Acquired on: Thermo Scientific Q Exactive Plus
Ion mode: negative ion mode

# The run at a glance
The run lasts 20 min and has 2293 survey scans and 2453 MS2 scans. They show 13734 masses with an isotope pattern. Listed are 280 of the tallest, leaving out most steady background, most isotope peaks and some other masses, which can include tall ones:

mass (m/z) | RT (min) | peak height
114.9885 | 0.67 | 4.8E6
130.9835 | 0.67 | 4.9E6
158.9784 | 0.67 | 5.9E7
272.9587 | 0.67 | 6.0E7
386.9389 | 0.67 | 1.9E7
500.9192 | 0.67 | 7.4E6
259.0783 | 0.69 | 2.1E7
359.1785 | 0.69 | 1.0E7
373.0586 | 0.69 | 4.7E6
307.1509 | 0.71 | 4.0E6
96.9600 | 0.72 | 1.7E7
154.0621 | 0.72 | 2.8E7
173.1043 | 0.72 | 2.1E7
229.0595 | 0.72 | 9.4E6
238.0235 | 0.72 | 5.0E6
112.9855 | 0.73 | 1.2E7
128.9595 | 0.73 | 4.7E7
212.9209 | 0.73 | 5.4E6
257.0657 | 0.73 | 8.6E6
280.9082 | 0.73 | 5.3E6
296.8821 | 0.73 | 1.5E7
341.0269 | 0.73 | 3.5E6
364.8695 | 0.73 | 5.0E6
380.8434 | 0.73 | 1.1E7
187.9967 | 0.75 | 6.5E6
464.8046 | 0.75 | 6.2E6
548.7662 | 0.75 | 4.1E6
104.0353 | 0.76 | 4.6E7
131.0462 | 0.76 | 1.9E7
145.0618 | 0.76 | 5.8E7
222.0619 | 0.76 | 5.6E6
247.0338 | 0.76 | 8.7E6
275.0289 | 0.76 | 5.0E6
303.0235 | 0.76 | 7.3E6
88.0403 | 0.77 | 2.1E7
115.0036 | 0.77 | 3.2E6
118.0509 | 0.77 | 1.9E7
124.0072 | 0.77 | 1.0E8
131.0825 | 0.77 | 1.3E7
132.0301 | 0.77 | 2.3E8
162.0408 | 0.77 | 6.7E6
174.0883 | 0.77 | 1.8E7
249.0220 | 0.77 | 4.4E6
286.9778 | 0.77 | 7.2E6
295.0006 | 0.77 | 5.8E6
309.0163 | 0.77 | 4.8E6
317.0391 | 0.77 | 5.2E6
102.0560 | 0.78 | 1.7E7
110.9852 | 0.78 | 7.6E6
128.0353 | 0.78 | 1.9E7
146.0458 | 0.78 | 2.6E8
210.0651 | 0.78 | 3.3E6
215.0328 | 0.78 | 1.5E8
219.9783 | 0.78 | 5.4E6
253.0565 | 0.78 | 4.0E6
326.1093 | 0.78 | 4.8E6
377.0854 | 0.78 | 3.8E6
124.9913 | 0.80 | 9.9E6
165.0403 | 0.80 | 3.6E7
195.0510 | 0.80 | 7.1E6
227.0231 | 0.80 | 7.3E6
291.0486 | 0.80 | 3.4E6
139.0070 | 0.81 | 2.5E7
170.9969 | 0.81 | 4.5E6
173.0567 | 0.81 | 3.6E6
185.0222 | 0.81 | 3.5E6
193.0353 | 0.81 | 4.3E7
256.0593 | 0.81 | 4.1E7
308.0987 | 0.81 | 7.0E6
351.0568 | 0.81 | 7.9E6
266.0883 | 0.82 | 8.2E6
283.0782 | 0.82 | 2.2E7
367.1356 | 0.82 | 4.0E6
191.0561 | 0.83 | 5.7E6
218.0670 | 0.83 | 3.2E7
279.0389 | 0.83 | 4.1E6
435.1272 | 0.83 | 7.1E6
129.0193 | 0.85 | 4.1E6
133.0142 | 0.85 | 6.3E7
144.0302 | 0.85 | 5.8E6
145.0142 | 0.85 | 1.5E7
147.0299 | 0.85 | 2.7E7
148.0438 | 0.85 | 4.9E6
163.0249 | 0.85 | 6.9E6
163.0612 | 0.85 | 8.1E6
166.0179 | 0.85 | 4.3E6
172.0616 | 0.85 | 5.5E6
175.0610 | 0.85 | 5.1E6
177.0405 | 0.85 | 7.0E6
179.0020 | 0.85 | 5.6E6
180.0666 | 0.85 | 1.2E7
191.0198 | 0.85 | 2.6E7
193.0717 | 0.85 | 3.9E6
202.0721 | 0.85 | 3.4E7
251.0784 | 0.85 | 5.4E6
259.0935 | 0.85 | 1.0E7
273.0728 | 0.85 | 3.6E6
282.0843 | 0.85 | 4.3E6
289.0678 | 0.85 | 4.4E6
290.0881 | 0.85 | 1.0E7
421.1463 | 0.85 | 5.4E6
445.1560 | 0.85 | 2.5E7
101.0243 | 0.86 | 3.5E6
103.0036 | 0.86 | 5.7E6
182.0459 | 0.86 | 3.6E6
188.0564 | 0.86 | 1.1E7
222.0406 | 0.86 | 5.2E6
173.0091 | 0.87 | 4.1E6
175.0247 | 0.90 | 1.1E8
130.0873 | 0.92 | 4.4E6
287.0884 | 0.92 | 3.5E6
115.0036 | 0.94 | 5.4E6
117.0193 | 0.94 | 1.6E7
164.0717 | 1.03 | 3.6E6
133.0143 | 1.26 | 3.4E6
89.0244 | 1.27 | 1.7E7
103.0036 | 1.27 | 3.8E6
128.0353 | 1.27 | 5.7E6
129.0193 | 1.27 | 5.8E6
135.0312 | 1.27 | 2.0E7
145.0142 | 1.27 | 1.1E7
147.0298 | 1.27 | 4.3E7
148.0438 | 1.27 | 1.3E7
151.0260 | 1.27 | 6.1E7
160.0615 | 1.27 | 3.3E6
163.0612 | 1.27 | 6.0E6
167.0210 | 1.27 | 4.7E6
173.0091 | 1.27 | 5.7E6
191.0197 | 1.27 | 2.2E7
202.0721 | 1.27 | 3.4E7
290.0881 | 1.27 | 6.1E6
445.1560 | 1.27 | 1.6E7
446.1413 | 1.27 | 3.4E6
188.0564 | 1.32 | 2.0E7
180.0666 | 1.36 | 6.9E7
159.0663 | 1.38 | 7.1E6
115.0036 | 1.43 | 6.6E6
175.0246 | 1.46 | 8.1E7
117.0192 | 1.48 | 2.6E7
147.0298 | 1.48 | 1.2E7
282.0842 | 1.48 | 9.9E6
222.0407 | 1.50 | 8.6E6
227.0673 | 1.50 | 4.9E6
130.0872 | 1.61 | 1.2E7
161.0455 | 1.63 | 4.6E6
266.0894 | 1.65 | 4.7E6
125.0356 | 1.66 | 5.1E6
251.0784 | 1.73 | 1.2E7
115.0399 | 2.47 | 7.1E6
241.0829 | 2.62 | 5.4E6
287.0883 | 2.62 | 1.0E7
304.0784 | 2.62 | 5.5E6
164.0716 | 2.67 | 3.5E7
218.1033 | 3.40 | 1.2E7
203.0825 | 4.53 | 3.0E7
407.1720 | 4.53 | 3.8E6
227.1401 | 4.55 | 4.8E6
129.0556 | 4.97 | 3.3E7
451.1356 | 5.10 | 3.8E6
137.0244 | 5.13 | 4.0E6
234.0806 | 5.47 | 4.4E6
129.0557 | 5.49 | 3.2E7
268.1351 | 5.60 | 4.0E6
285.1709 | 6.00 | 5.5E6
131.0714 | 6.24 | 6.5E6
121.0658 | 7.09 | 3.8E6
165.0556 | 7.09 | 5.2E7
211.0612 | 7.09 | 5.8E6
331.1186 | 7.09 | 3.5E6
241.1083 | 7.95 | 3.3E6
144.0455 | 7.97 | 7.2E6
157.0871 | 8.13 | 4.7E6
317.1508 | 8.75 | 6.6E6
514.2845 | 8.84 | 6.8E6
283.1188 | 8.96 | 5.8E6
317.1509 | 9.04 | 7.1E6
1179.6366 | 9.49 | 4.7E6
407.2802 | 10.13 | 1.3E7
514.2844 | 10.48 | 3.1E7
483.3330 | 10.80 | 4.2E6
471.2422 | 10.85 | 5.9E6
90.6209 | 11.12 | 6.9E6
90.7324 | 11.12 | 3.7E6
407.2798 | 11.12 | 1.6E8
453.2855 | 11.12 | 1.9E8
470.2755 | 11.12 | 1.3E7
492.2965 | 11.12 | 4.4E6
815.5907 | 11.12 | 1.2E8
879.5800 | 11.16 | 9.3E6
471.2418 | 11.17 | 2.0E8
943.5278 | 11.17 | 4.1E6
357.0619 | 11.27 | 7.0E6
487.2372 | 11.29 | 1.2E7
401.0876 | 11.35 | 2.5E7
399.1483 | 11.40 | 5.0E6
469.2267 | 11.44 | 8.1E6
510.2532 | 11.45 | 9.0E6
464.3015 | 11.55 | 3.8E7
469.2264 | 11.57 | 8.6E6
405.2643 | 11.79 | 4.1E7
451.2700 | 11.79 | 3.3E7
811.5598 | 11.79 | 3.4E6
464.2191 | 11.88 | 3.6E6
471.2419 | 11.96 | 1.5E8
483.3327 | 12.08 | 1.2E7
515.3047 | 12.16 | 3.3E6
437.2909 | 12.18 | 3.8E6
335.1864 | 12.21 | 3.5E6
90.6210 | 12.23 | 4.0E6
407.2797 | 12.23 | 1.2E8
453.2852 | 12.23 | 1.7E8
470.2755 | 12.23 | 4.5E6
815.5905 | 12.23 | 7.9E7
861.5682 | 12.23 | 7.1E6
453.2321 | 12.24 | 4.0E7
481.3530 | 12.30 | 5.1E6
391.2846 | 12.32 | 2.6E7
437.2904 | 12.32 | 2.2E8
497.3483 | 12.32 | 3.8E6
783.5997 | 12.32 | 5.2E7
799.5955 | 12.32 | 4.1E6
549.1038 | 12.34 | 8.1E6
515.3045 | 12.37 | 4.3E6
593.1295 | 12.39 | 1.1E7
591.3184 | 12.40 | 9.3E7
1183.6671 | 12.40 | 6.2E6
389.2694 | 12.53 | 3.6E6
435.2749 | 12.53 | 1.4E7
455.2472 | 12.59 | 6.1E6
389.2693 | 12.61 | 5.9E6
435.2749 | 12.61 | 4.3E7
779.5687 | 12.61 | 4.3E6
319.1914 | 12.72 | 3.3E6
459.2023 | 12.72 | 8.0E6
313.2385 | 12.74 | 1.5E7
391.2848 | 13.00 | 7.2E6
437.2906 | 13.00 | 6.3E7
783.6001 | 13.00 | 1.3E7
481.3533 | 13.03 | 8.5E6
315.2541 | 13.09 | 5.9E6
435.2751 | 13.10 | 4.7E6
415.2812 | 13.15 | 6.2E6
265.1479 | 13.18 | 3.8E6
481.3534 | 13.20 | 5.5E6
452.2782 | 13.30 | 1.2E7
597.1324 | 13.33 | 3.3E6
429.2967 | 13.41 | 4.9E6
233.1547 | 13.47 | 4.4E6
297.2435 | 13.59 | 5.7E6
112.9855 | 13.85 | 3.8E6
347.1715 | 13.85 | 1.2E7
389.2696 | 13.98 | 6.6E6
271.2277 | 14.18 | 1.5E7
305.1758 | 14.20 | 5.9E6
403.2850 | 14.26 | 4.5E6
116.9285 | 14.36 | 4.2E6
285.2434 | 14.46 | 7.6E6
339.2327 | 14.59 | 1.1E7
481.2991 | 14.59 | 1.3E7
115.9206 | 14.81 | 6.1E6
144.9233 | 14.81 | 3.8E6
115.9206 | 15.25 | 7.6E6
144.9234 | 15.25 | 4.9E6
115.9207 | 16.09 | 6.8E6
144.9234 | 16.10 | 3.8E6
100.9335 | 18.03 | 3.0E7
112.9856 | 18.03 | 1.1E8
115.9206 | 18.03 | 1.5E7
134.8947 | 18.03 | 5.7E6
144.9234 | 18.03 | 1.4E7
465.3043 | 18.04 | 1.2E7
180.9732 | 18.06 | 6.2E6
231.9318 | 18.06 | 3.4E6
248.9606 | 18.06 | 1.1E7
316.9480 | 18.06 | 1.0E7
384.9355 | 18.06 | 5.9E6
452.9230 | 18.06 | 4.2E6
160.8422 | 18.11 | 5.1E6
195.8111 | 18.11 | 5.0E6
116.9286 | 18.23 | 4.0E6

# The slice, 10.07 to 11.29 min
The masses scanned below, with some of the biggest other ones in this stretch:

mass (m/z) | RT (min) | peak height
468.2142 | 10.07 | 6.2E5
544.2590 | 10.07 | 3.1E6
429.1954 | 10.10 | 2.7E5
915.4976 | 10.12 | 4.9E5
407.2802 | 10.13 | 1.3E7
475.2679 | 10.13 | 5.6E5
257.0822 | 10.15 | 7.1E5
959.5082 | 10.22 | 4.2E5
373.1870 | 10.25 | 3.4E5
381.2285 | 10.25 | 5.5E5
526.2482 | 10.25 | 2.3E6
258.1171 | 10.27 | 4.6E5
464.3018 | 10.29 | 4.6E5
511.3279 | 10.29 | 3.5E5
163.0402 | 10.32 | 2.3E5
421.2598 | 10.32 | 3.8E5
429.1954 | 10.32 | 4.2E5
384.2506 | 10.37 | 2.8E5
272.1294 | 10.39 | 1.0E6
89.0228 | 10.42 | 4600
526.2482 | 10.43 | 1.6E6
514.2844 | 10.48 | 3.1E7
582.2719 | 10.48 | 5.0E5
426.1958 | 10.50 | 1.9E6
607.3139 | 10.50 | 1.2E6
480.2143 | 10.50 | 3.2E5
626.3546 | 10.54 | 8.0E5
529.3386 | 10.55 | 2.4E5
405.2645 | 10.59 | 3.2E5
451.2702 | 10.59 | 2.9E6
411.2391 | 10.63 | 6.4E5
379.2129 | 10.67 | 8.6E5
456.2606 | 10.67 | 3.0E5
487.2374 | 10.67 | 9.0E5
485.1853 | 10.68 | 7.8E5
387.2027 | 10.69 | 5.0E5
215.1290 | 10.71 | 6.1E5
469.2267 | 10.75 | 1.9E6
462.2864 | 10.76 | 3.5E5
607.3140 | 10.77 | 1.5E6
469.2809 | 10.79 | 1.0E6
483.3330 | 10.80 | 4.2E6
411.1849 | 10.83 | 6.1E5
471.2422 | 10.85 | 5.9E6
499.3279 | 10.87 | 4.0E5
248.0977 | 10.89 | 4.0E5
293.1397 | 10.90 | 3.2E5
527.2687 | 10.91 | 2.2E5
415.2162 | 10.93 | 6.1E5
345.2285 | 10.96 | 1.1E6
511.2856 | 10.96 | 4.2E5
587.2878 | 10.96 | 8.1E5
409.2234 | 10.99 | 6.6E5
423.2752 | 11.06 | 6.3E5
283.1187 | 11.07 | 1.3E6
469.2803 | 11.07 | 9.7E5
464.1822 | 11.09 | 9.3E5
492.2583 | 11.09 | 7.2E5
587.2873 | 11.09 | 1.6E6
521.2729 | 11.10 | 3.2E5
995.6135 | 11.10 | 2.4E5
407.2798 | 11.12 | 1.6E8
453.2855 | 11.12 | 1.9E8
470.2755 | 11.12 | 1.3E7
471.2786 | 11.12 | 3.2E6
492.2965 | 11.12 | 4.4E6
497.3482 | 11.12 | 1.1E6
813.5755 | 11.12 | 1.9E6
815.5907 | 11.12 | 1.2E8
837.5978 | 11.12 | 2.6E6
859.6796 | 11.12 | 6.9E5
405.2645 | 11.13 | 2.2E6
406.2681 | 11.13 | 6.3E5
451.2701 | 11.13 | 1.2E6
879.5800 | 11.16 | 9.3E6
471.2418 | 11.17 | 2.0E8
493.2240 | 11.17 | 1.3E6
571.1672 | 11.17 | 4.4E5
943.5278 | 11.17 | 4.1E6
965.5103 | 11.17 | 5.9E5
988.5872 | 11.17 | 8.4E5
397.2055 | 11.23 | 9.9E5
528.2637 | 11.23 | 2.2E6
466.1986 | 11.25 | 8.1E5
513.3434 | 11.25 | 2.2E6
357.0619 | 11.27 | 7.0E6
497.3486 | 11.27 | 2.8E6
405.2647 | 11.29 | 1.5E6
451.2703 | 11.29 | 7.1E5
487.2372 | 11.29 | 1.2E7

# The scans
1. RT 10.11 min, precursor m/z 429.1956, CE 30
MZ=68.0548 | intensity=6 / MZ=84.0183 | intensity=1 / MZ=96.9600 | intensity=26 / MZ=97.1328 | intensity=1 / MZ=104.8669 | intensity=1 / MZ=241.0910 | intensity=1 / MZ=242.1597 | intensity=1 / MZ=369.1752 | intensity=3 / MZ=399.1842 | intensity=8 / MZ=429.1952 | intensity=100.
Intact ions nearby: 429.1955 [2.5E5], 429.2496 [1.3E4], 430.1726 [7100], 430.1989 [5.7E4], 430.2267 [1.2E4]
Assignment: The ion is C21H33O7S-. Estimated probability 0.98. Class: Steroids and steroid derivatives.
Fragment ions:
- 429.1952 C21H33O7S- precursor
- 399.1842 C20H31O6S- (loss of CH2O)
- 96.9600 HO4S-

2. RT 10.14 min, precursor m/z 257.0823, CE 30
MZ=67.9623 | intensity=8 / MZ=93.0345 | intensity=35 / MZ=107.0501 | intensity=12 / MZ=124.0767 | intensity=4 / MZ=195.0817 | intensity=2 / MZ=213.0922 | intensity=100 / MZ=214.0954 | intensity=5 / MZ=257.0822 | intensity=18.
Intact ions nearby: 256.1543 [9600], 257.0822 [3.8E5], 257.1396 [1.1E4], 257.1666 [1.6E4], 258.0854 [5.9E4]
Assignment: C15H13O4-; most likely C15H14O4 as [M-H]-. No structure assigned. Estimated probability 1.00.
Structure candidates for C15H14O4 [M-H]-, most likely first:
- Lunularic acid, O=C(O)c1c(O)cccc1CCc1ccc(O)cc1: 0.12
- other: 0.88
Fragment ions:
- 257.0822 C15H13O4- precursor
- 213.0922 C14H13O2- (loss of CO2)
- 107.0501 C7H7O- (loss of C8H6O3)
- 93.0345 C6H5O- (loss of C9H8O3)

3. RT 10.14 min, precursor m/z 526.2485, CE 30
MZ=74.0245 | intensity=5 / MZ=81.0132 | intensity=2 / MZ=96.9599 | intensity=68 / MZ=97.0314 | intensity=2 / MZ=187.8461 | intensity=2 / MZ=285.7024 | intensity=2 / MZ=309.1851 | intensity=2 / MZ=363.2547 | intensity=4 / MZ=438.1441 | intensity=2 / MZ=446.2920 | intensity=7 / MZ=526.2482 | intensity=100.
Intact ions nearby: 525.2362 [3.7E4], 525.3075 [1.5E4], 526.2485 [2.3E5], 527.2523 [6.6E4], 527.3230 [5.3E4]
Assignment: C26H40NO8S-; most likely C26H41NO8S as [M-H]-. No structure assigned. Estimated probability 0.98. Class: Steroids and steroid derivatives.
Structure candidates for C26H41NO8S [M-H]-, most likely first:
- CC(CCC(=O)NCC(=O)O)C1CCC2C3C(O)C=C4CC(OS(=O)(=O)O)CCC4(C)C3CCC12C: 0.24
- other: 0.76
Fragment ions:
- 526.2482 C26H40NO8S- precursor
- 446.2920 C26H40NO5- (loss of SO3)
- 363.2547 C22H35O4- (loss of C4H5NO4S)
- 96.9599 HO4S-
- 74.0245 C2H4NO2-

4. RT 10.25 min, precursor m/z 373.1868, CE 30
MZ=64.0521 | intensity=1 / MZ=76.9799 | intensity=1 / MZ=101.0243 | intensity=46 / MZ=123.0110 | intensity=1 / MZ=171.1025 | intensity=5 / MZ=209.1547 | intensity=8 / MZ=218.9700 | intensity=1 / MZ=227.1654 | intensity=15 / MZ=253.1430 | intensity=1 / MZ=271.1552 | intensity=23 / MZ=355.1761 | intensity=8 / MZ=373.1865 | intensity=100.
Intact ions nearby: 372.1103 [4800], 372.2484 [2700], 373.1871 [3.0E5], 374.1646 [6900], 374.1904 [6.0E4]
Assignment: The ion is C18H29O8-. Estimated probability 1.00.
Fragment ions:
- 373.1865 C18H29O8- precursor
- 355.1761 C18H27O7- (loss of H2O)
- 271.1552 C14H23O5- (loss of C4H6O3)
- 227.1654 C13H23O3- (loss of C5H6O5)
- 209.1547 C13H21O2- (loss of C5H8O6)
- 171.1025 C9H15O3-
- 101.0243 C4H5O3-

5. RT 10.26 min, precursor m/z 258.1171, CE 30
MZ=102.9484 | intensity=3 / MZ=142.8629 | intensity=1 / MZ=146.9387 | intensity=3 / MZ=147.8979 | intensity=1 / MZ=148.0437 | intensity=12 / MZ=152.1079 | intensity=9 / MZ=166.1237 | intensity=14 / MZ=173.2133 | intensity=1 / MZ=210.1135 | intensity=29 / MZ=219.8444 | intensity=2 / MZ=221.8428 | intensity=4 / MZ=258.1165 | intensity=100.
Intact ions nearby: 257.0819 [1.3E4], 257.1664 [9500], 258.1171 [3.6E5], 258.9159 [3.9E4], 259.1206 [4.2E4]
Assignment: C12H20NO3S-; most likely C12H21NO3S as [M-H]-. No structure assigned. Estimated probability 0.90. Class: Carboxylic acids and derivatives.
Structure candidates for C12H21NO3S [M-H]-, most likely first:
- 2-(cyclohexanecarbonylamino)-4-methylsulfanylbutanoic acid, CSCCC(NC(=O)C1CCCCC1)C(=O)O: 0.11
- C=CCCCCC(=O)NC(CCSC)C(=O)O (in silico): 0.09
- CSCCC(NC(=O)CC1CCCC1)C(=O)O: 0.06
- CCC=C(CC)C(=O)NC(CCSC)C(=O)O (in silico): 0.03
- other: 0.71
Fragment ions:
- 258.1165 C12H20NO3S- precursor
- 210.1135 C11H16NO3- (loss of CH4S)
- 166.1237 C10H16NO- (loss of C2H4O2S)
- 152.1079 C9H14NO- (loss of C3H6O2S)
- 148.0437 C5H10NO2S- (loss of C7H10O)

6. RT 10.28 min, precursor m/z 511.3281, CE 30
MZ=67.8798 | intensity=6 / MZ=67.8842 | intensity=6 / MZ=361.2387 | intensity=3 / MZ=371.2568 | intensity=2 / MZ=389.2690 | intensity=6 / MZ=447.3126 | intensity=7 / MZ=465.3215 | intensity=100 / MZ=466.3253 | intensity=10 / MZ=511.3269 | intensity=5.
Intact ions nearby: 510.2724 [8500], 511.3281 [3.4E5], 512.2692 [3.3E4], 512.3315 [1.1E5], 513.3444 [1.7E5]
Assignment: The ion is C28H47O8-. Estimated probability 1.00. Class: Steroids and steroid derivatives.
Fragment ions:
- 511.3269 C28H47O8- precursor
- 465.3215 C27H45O6- (loss of CH2O2)
- 389.2690 C24H37O4- (loss of C4H10O4)

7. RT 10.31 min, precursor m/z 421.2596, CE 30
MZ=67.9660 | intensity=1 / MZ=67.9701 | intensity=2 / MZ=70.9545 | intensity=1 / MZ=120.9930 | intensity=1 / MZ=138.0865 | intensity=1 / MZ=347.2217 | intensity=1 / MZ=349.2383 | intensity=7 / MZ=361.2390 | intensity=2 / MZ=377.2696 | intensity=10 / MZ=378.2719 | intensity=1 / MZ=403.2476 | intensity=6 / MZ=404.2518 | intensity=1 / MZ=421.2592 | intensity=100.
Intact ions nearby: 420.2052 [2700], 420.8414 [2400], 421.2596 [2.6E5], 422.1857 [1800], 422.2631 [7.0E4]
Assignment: The ion is C24H37O6-. Estimated probability 1.00.
Fragment ions:
- 421.2592 C24H37O6- precursor
- 403.2476 C24H35O5- (loss of H2O)
- 377.2696 C23H37O4- (loss of CO2)
- 361.2390 C22H33O4- (loss of C2H4O2)
- 349.2383 C21H33O4- (loss of C3H4O2)
- 347.2217 C21H31O4- (loss of C3H6O2)

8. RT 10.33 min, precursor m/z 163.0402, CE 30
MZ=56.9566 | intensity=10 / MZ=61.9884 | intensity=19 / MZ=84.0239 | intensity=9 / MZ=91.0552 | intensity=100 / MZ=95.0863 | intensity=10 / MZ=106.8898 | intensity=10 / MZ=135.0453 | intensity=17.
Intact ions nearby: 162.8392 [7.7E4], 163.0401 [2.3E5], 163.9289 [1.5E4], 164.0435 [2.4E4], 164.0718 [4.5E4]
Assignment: Neutral losses: CO to 135.0453. Formula candidates: C9H7O3- 0.93. Under C9H7O3-: fragment formulas: 135.0453 C8H7O2-, 91.0552 C7H7-.

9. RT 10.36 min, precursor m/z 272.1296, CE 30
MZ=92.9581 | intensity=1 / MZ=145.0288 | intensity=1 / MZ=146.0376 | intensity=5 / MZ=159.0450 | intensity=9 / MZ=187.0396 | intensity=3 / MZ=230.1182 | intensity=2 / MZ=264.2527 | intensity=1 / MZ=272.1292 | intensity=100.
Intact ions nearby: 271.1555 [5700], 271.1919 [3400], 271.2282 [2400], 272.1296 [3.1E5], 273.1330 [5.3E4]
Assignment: C16H18NO3-; most likely C16H19NO3 as [M-H]-. No structure assigned. Estimated probability 0.99.
Structure candidates for C16H19NO3 [M-H]-, most likely first:
- O=C(C=CC=Cc1ccc(O)c(O)c1)N1CCCCC1: 0.24
- other: 0.76
Fragment ions:
- 272.1292 C16H18NO3- precursor
- 230.1182 C14H16NO2- (loss of C2H2O)
- 187.0396 C11H7O3- (loss of C5H11N)
- 159.0450 C10H7O2- (loss of C6H11NO)
- 146.0376 C9H6O2-•
- 145.0288 C9H5O2- (loss of C7H13NO)

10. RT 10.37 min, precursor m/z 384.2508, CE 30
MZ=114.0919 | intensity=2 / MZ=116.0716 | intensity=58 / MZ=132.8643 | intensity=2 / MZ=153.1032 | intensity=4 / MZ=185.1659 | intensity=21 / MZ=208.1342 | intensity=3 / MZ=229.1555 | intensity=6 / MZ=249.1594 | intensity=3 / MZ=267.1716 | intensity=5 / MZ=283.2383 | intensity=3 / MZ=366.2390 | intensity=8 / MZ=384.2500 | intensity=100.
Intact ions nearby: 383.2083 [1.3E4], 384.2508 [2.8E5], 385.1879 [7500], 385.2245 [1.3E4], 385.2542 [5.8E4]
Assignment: C19H34N3O5-; most likely C19H35N3O5 as [M-H]-. No structure assigned. Estimated probability 0.99.
Fragment ions:
- 384.2500 C19H34N3O5- precursor
- 366.2390 C19H32N3O4- (loss of H2O)
- 283.2383 C16H31N2O2- (loss of C3H3NO3)
- 267.1716 C14H23N2O3- (loss of C5H11NO2)
- 229.1555 C11H21N2O3- (loss of C8H13NO2)
- 208.1342 C12H18NO2- (loss of C7H16N2O3)
- 185.1659 C10H21N2O- (loss of C9H13NO4)
- 153.1032 C8H13N2O-
- 116.0716 C5H10NO2-

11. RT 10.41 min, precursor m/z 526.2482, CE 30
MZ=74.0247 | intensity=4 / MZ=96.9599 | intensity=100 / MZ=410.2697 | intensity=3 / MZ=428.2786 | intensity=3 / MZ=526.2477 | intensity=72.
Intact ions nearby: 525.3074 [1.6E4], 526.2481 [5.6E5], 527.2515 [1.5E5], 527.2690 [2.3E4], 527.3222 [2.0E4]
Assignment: C26H40NO8S-; most likely C26H41NO8S as [M-H]-. No structure assigned. Estimated probability 0.99. Class: Steroids and steroid derivatives.
Structure candidates for C26H41NO8S [M-H]-, most likely first:
- CC(CCC(=O)NCC(=O)O)C1CCC2C3C(O)C=C4CC(OS(=O)(=O)O)CCC4(C)C3CCC12C: 0.24
- other: 0.76
Fragment ions:
- 526.2477 C26H40NO8S- precursor
- 96.9599 HO4S-
- 74.0247 C2H4NO2-

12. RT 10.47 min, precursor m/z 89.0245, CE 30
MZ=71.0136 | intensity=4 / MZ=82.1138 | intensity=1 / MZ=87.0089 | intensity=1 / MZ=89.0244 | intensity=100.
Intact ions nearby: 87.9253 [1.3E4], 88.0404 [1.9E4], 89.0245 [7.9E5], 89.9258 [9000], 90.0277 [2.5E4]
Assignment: The ion is C3H5O3-. Possibly formed in the source. Estimated probability 0.99.
Fragment ions:
- 89.0244 C3H5O3- precursor
- 71.0136 C3H3O2- (loss of H2O)

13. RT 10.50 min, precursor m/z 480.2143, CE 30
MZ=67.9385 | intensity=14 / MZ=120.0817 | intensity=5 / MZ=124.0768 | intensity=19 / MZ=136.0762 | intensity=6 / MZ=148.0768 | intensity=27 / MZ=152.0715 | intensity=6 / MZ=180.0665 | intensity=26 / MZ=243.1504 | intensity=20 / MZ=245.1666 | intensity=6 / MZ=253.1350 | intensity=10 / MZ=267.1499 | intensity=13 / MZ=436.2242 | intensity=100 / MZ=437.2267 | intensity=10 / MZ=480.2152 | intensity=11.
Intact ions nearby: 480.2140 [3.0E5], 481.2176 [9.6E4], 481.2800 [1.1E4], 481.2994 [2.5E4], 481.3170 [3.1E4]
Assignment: C26H30N3O6-; most likely C26H31N3O6 as [M-H]-. No structure assigned. Estimated probability 0.96. Class: Tetrapyrroles and derivatives.
Fragment ions:
- 480.2152 C26H30N3O6- precursor
- 436.2242 C25H30N3O4- (loss of CO2)
- 267.1499 C17H19N2O-
- 253.1350 C16H17N2O-
- 243.1504 C15H19N2O-
- 180.0665 C9H10NO3-
- 152.0715 C8H10NO2-
- 148.0768 C9H10NO-
- 136.0762 C8H10NO-
- 124.0768 C7H10NO-
- 120.0817 C8H10N-

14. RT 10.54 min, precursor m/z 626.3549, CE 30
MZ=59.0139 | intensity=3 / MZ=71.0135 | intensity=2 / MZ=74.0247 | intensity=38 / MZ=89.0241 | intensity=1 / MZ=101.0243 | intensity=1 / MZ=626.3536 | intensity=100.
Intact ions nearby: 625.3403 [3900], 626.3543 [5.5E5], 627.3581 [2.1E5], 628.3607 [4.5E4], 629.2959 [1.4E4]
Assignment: C32H52NO11-; most likely C32H53NO11 as [M-H]-. No structure assigned. Estimated probability 0.98. Class: Steroids and steroid derivatives.
Fragment ions:
- 626.3536 C32H52NO11- precursor
- 74.0247 C2H4NO2-
- 71.0135 C3H3O2-
- 59.0139 C2H3O2-

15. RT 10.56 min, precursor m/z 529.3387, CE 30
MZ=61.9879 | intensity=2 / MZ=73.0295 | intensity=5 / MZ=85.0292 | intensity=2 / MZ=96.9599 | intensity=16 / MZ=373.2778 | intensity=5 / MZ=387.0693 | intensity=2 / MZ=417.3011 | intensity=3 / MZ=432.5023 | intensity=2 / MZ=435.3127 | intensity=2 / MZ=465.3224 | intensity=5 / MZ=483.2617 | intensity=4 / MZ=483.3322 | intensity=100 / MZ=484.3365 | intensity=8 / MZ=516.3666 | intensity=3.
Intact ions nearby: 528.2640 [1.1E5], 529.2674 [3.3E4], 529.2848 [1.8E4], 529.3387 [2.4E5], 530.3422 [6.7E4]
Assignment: The ion is C28H49O9-. Estimated probability 1.00. Class: Steroids and steroid derivatives.
Fragment ions:
- 483.3322 C27H47O7- (loss of CH2O2)
- 465.3224 C27H45O6- (loss of CH2O2 + H2O)
- 73.0295 C3H5O2-

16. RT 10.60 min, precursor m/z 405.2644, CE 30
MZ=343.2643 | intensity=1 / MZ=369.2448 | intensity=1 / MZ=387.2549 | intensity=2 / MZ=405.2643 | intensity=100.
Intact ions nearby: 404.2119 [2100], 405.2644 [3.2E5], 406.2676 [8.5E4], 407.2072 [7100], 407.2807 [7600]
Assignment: The ion is C24H37O5-.

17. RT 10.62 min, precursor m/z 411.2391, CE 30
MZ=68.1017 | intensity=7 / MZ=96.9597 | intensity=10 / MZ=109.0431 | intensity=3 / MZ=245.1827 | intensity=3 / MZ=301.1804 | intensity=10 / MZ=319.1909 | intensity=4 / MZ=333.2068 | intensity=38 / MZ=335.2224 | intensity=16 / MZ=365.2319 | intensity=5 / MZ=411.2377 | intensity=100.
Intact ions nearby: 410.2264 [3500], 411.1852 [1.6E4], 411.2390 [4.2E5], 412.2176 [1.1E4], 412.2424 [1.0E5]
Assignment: The ion is C22H35O7-. Estimated probability 1.00.
Fragment ions:
- 411.2377 C22H35O7- precursor
- 365.2319 C21H33O5- (loss of CH2O2)
- 335.2224 C20H31O4- (loss of C2H4O3)
- 333.2068 C20H29O4- (loss of C2H6O3)
- 319.1909 C19H27O4- (loss of C3H8O3)
- 301.1804 C19H25O3-

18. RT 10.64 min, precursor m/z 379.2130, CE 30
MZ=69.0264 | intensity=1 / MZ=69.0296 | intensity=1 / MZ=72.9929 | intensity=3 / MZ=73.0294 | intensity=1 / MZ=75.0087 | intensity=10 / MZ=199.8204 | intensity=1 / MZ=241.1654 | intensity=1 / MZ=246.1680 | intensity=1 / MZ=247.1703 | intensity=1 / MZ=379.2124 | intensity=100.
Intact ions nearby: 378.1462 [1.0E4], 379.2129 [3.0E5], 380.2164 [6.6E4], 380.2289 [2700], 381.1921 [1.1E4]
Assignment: The ion is C21H31O6-. Estimated probability 0.99. Class: Steroids and steroid derivatives.
Structure candidates for C21H32O6 [M-H]-, most likely first:
- CC12CCC(O)CC1CCC1C2C(=O)CC2(C)C1CCC2(O)C(O)C(=O)O: 0.36
- other: 0.64
Fragment ions:
- 379.2124 C21H31O6- precursor
- 247.1703 C16H23O2- (loss of C5H8O4)
- 75.0087 C2H3O3-
- 73.0294 C3H5O2-
- 72.9929 C2HO3-

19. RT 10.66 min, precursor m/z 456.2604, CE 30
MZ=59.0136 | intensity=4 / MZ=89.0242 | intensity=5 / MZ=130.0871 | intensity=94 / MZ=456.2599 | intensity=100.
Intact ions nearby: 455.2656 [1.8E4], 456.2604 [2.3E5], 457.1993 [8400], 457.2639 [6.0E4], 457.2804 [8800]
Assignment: Tentative composition C23H38NO8-. Estimated probability 0.68. Class: Carboxylic acids and derivatives.
Fragment ions:
- 456.2599 C23H38NO8- precursor
- 130.0871 C6H12NO2-
- 89.0242 C3H5O3-
- 59.0136 C2H3O2-

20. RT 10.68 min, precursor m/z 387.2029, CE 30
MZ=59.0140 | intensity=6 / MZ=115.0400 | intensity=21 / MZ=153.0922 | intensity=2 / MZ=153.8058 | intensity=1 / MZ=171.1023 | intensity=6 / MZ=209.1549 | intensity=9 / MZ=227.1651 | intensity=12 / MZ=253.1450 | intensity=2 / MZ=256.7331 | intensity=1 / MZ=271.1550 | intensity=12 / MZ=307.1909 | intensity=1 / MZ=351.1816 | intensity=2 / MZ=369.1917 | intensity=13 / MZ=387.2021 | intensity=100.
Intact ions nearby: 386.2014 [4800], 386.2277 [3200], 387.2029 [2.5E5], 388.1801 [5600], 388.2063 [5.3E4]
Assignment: C19H31O8-; most likely C19H32O8 as [M-H]-. No structure assigned. Estimated probability 0.99. Class: Fatty Acyls.
Fragment ions:
- 387.2021 C19H31O8- precursor
- 369.1917 C19H29O7- (loss of H2O)
- 351.1816 C19H27O6- (loss of 2 H2O)
- 307.1909 C18H27O4- (loss of CH4O4)
- 271.1550 C14H23O5- (loss of C5H8O3)
- 253.1450 C14H21O4- (loss of C5H10O4)
- 227.1651 C13H23O3- (loss of C6H8O5)
- 209.1549 C13H21O2- (loss of C6H10O6)
- 171.1023 C9H15O3-
- 153.0922 C9H13O2-
- 115.0400 C5H7O3-
- 59.0140 C2H3O2-

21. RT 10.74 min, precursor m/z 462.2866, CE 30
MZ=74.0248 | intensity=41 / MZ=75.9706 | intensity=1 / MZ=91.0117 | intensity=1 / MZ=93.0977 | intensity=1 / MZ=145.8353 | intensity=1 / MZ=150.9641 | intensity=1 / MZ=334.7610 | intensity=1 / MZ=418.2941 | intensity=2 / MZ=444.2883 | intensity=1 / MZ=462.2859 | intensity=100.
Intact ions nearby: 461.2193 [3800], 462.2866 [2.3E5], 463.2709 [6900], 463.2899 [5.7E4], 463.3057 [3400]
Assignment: Tentative composition C26H40NO6-. Estimated probability 0.74. Class: Steroids and steroid derivatives.
Structure candidates for C26H41NO6 [M-H]-, most likely first:
- 7-oxo-glycodeoxycholate, CC(CCC(=O)NCC(=O)O)C1CCC2C3C(=O)CC4CC(O)CCC4(C)C3CC(O)C12C: 0.27
- CC(CCC(=O)NCC(=O)O)C1CCC2C3C(O)CC4CC(O)CCC4(C)C3CC(=O)C12C (in silico): 0.03
- CC(CCC(=O)NCC(=O)O)C1CCC2C3C(O)CC4CC(=O)CCC4(C)C3CC(O)C12C (in silico): 0.03
- other: 0.67
Fragment ions:
- 462.2859 C26H40NO6- precursor
- 74.0248 C2H4NO2-

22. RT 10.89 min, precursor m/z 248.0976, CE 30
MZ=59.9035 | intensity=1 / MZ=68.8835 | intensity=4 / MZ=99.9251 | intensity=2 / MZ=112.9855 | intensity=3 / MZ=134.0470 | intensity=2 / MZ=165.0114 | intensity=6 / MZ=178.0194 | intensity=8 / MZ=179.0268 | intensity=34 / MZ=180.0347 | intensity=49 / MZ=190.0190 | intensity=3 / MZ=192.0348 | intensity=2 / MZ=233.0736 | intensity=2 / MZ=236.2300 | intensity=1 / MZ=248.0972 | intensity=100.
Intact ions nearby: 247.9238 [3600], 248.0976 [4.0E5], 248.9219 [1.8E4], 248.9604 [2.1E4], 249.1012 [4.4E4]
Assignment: C11H14N5S-; most likely C11H15N5S as [M-H]-. No structure assigned. Estimated probability 0.98. Class: Imidazopyrimidines.
Structure candidates for C11H15N5S [M-H]-, most likely first:
- N-(3-methylbut-2-enyl)-2-methylsulfanyl-7H-purin-6-amine, CSc1nc(NCC=C(C)C)c2[nH]cnc2n1: 0.43
- N-(3-methylbut-2-enyl)-8-methylsulfanyl-7H-purin-6-amine, CSc1nc2ncnc(NCC=C(C)C)c2[nH]1: 0.09
- other: 0.48
Fragment ions:
- 248.0972 C11H14N5S- precursor
- 190.0190 C7H4N5S- (loss of C4H10)
- 180.0347 C6H6N5S- (loss of C5H8)
- 179.0268 C6H5N5S-•
- 178.0194 C6H4N5S- (loss of C5H10)
- 165.0114 C5H3N5S-•
- 134.0470 C5H4N5- (loss of C6H10S)

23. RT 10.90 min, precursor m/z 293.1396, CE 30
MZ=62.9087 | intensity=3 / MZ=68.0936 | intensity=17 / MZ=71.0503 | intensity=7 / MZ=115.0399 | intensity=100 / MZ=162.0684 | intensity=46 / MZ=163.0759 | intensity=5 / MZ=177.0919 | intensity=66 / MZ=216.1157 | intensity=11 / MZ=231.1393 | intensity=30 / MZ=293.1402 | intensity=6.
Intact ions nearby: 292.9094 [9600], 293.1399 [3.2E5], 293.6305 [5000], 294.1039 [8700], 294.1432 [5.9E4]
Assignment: The ion is C16H21O5-. Estimated probability 1.00.
Fragment ions:
- 293.1402 C16H21O5- precursor
- 231.1393 C15H19O2- (loss of CH2O3)
- 216.1157 C14H16O2-•
- 177.0919 C11H13O2- (loss of C5H8O3)
- 163.0759 C10H11O2- (loss of C6H10O3)
- 162.0684 C10H10O2-•
- 115.0399 C5H7O3- (loss of C11H14O2)
- 71.0503 C4H7O-

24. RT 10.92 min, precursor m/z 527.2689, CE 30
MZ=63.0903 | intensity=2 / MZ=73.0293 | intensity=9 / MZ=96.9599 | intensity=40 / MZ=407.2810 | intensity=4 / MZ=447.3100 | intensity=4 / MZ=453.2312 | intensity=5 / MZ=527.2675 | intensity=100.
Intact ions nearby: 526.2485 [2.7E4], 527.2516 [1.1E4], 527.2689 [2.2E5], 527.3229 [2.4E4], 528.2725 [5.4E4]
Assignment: The ion is C27H43O8S-. Estimated probability 0.99. Class: Steroids and steroid derivatives.
Fragment ions:
- 527.2675 C27H43O8S- precursor
- 453.2312 C24H37O6S- (loss of C3H6O2)
- 447.3100 C27H43O5- (loss of SO3)
- 407.2810 C24H39O5- (loss of C3H4O3S)
- 96.9599 HO4S-
- 73.0293 C3H5O2-

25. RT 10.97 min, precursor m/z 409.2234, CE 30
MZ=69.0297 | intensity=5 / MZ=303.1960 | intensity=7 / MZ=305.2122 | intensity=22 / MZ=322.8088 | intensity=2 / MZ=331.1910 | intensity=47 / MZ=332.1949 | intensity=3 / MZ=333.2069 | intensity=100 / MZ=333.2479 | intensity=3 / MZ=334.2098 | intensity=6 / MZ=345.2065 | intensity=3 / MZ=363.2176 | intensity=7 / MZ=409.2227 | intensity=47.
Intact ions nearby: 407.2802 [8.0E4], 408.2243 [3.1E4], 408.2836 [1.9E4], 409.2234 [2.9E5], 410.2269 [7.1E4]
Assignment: The ion is C22H33O7-. Estimated probability 0.98.
Fragment ions:
- 409.2227 C22H33O7- precursor
- 363.2176 C21H31O5- (loss of CH2O2)
- 333.2069 C20H29O4- (loss of C2H4O3)
- 331.1910 C20H27O4- (loss of C2H6O3)
- 305.2122 C19H29O3- (loss of C3H4O4)
- 303.1960 C19H27O3- (loss of C3H6O4)

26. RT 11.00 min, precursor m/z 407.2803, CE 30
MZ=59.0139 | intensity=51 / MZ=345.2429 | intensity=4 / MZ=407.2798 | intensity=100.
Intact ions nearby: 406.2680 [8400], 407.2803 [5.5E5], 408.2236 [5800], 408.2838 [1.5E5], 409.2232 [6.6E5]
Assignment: The ion is C24H39O5-. Estimated probability 1.00. Class: Steroids and steroid derivatives.
Fragment ions:
- 407.2798 C24H39O5- precursor
- 345.2429 C22H33O3- (loss of C2H6O2)
- 59.0139 C2H3O2-

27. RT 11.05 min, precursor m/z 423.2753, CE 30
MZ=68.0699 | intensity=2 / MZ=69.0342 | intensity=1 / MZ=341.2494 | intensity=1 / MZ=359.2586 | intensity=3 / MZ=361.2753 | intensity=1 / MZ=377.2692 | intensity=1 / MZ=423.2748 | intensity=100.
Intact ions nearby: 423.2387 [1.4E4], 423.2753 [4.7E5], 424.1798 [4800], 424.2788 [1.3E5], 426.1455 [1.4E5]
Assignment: The ion is C24H39O6-. Estimated probability 1.00. Class: Steroids and steroid derivatives.
Fragment ions:
- 423.2748 C24H39O6- precursor
- 377.2692 C23H37O4- (loss of CH2O2)
- 361.2753 C23H37O3- (loss of CH2O3)
- 359.2586 C23H35O3- (loss of CH2O2 + H2O)
- 69.0342 C4H5O-

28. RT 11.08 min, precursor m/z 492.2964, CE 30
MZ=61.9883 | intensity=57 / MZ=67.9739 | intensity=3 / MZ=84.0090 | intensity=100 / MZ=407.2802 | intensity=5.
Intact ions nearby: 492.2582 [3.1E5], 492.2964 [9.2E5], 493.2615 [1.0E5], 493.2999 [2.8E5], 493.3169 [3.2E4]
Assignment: Formula only (level 4): ion C27H42NO7-; adduct uncertain.
Fragment ions:
- 407.2802 C24H39O5- (loss of C3H3NO2)
- 84.0090 C3H2NO2-

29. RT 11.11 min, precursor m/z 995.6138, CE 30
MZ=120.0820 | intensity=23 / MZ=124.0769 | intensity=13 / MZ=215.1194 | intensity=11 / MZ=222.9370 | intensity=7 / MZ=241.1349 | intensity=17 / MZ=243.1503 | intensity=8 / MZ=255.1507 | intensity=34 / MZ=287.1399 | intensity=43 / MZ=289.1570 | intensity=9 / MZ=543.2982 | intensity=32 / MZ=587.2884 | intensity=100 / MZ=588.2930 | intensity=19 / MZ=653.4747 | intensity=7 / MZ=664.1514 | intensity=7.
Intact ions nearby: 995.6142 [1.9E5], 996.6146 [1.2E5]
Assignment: Unassigned.

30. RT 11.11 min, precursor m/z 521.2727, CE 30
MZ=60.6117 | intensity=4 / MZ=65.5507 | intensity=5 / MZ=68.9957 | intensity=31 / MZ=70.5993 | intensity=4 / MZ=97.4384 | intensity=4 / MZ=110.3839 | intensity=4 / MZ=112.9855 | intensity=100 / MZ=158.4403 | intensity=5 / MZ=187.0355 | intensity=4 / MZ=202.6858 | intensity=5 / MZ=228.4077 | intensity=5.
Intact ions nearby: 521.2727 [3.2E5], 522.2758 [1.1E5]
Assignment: Appears at about the same time as scan 26, and the two masses fit one molecule, C24H40O5, as [M-H]- there and [M+CF3COO]- here. That would make the ion C26H40F3O7-.
Fragment ions:
- 187.0355 C12H5F2-
- 112.9855 C2F3O2-
- 68.9957 CF3-

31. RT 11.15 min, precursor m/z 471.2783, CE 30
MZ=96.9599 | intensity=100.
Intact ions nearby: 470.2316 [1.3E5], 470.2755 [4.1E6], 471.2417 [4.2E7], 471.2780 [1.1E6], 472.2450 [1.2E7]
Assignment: Tentative composition C25H41O8-. What was isolated is the M+2 isotope of that ion. The spectrum may be mixed.

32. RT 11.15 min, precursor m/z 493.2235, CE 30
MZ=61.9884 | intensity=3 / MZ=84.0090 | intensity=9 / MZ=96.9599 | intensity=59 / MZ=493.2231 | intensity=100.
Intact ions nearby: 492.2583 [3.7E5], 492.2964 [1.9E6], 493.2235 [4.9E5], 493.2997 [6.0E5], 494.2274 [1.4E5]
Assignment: [M+Na-2H]- of C24H40O7S; a weak lead is Ursodeoxycholic acid 3-sulfate, CC(CCC(=O)O)C1CCC2C3C(O)CC4CC(OS(=O)(=O)O)CCC4(C)C3CCC12C or something close to it. Estimated probability 0.65. Class: Steroids and steroid derivatives. Another ion of the same compound would help confirm this. The spectrum may be mixed.
Fragment ions:
- 493.2231 C24H38NaO7S- precursor
- 96.9599 HO4S-

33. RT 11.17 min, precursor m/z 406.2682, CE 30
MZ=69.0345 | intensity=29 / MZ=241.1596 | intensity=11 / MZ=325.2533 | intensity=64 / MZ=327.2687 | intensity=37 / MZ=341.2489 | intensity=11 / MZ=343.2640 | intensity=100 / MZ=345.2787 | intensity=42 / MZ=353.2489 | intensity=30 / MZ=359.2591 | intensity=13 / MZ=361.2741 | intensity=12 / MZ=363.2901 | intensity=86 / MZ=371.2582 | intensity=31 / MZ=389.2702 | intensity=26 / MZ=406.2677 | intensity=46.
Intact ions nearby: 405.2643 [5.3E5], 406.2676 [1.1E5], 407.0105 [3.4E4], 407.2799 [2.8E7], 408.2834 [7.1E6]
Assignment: C24H37O5-; most likely C24H38O5 as [M-H]-. No structure assigned. What was isolated is the M+1 isotope of that ion. Estimated probability 0.75.

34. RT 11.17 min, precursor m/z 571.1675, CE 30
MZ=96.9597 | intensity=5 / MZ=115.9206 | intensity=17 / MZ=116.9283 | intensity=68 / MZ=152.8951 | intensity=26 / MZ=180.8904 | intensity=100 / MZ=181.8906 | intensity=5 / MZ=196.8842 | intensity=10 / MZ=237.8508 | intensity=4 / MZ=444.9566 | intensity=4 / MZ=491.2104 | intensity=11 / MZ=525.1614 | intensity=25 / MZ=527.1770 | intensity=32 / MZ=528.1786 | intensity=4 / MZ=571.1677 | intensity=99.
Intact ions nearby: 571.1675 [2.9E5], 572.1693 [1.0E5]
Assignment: Neutral losses: CO2 to 527.1770, CH2O2 to 525.1614, SO3 to 491.2104.

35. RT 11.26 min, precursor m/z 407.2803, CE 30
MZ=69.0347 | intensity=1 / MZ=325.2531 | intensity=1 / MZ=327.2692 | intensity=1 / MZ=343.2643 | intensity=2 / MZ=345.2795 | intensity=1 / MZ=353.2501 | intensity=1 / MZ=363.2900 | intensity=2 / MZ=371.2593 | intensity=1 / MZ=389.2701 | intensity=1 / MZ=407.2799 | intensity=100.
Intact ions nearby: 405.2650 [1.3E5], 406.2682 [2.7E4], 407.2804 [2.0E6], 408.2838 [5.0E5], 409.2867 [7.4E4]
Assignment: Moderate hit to cholic acid, CC(CCC(=O)O)C1CCC2C3C(O)CC4CC(O)CCC4(C)C3CC(O)C12C; C24H40O5 as [M-H]-. The formula is firmer than the structure. Class: Steroids and steroid derivatives.
Fragment ions:
- 407.2799 C24H39O5- precursor
- 389.2701 C24H37O4- (loss of H2O)
- 371.2593 C24H35O3- (loss of 2 H2O)
- 363.2900 C23H39O3- (loss of CO2)
- 345.2795 C23H37O2- (loss of CH2O3)
- 343.2643 C23H35O2- (loss of CH2O2 + H2O)
- 327.2692 C23H35O- (loss of CH4O4)
- 325.2531 C23H33O-

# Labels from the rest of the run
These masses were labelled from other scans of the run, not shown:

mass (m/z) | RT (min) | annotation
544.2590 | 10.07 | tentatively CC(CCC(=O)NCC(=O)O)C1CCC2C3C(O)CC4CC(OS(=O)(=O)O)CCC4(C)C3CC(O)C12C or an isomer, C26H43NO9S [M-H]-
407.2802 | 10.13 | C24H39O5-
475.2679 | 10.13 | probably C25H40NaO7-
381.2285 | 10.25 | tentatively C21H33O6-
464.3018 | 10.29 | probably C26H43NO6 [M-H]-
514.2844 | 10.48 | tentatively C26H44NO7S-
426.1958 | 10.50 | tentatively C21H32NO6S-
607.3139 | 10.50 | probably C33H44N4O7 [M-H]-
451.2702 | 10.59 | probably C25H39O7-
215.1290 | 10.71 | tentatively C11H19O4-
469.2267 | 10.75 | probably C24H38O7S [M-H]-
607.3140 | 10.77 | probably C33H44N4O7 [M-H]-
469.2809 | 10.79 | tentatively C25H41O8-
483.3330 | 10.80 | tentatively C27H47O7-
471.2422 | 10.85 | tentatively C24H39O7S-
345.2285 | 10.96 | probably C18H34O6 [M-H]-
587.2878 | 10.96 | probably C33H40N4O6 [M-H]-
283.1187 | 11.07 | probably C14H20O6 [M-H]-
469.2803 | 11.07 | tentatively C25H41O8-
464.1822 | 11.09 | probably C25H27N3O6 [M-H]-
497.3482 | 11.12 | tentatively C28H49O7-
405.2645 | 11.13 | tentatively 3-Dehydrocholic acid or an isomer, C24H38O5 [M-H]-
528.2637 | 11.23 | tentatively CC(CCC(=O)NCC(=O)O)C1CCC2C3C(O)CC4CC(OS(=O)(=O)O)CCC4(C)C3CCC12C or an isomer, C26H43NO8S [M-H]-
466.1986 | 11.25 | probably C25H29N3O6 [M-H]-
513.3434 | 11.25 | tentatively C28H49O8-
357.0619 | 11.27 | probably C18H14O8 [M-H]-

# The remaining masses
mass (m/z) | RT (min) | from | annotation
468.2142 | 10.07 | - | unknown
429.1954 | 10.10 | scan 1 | C21H33O7S-
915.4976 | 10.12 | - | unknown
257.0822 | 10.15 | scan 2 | probably C15H14O4 [M-H]-
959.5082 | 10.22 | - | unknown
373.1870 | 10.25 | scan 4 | C18H29O8-
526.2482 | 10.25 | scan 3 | probably C26H41NO8S [M-H]-
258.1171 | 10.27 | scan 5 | probably C12H21NO3S [M-H]-
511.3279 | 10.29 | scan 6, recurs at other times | C28H47O8- (perhaps background, or a peak's tail)
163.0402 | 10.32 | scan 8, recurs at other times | unknown (perhaps background, or a peak's tail)
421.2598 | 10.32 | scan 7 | C24H37O6-
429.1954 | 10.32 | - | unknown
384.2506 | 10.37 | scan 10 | probably C19H35N3O5 [M-H]-
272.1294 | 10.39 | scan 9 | probably C16H19NO3 [M-H]-
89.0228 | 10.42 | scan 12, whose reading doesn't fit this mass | unknown
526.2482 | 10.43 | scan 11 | probably C26H41NO8S [M-H]-
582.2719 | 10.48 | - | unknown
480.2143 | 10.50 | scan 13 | probably C26H31N3O6 [M-H]-
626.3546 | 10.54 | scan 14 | probably C32H53NO11 [M-H]-
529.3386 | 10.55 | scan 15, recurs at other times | C28H49O9- (perhaps background, or a peak's tail)
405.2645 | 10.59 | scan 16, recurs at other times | probably C24H37O5- (perhaps background, or a peak's tail)
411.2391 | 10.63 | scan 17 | C22H35O7-
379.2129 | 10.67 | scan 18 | C21H31O6-
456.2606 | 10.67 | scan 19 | tentatively C23H38NO8-
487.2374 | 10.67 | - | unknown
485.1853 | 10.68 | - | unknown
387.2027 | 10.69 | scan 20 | probably C19H32O8 [M-H]-
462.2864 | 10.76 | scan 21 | tentatively C26H40NO6-
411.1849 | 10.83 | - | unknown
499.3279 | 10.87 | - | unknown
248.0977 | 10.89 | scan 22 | probably C11H15N5S [M-H]-
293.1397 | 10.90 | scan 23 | C16H21O5-
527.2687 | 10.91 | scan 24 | C27H43O8S-
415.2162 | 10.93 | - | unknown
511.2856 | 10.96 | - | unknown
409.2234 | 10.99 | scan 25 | C22H33O7-
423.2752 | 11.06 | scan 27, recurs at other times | C24H39O6- (perhaps background, or a peak's tail)
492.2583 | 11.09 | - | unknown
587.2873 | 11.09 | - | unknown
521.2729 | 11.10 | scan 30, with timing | probably [M+CF3COO]- of the molecule that gives 407.2798 (tentatively cholic acid or an isomer)
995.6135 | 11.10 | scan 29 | unknown
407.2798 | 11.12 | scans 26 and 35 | tentatively cholic acid or an isomer, C24H40O5 [M-H]-
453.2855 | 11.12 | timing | probably [M+HCOO]- of the molecule that gives 407.2798 (tentatively cholic acid or an isomer)
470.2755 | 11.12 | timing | probably [M+NO3]- of the molecule that gives 407.2798 (tentatively cholic acid or an isomer)
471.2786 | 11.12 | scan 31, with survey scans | probably an isotope peak of 470.2755
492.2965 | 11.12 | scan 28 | C27H42NO7-
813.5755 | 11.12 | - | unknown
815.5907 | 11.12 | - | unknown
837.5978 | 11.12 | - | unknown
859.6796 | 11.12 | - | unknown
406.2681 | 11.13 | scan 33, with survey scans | probably an isotope peak of 405.2645
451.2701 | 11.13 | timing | probably [M+HCOO]- of the molecule that gives 405.2645 (tentatively 3-Dehydrocholic acid or an isomer)
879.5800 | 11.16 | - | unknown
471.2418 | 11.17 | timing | probably [M-H]- of the molecule that gives 493.2240 (tentatively Ursodeoxycholic acid 3-sulfate or an isomer)
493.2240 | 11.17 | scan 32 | tentatively Ursodeoxycholic acid 3-sulfate or an isomer, C24H40O7S [M+Na-2H]- (the spectrum may be mixed)
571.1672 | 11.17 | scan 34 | unknown
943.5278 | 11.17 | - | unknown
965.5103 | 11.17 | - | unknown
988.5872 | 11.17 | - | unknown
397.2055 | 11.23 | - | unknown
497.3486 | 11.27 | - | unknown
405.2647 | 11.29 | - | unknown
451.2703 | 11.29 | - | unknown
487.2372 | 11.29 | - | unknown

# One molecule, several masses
- At 11.12 min, 4 masses probably come from one molecule, tentatively cholic acid or an isomer (C24H40O5): 407.2798 [M-H]-, 453.2855 [M+HCOO]-, 470.2755 [M+NO3]- and 521.2729 [M+CF3COO]-.
- At 11.13 min, 2 masses probably come from one molecule, tentatively 3-Dehydrocholic acid or an isomer (C24H38O5): 405.2645 [M-H]- and 451.2701 [M+HCOO]-.
- At 11.17 min, 2 masses probably come from one molecule, tentatively Ursodeoxycholic acid 3-sulfate or an isomer (C24H40O7S): 493.2240 [M+Na-2H]- and 471.2418 [M-H]-.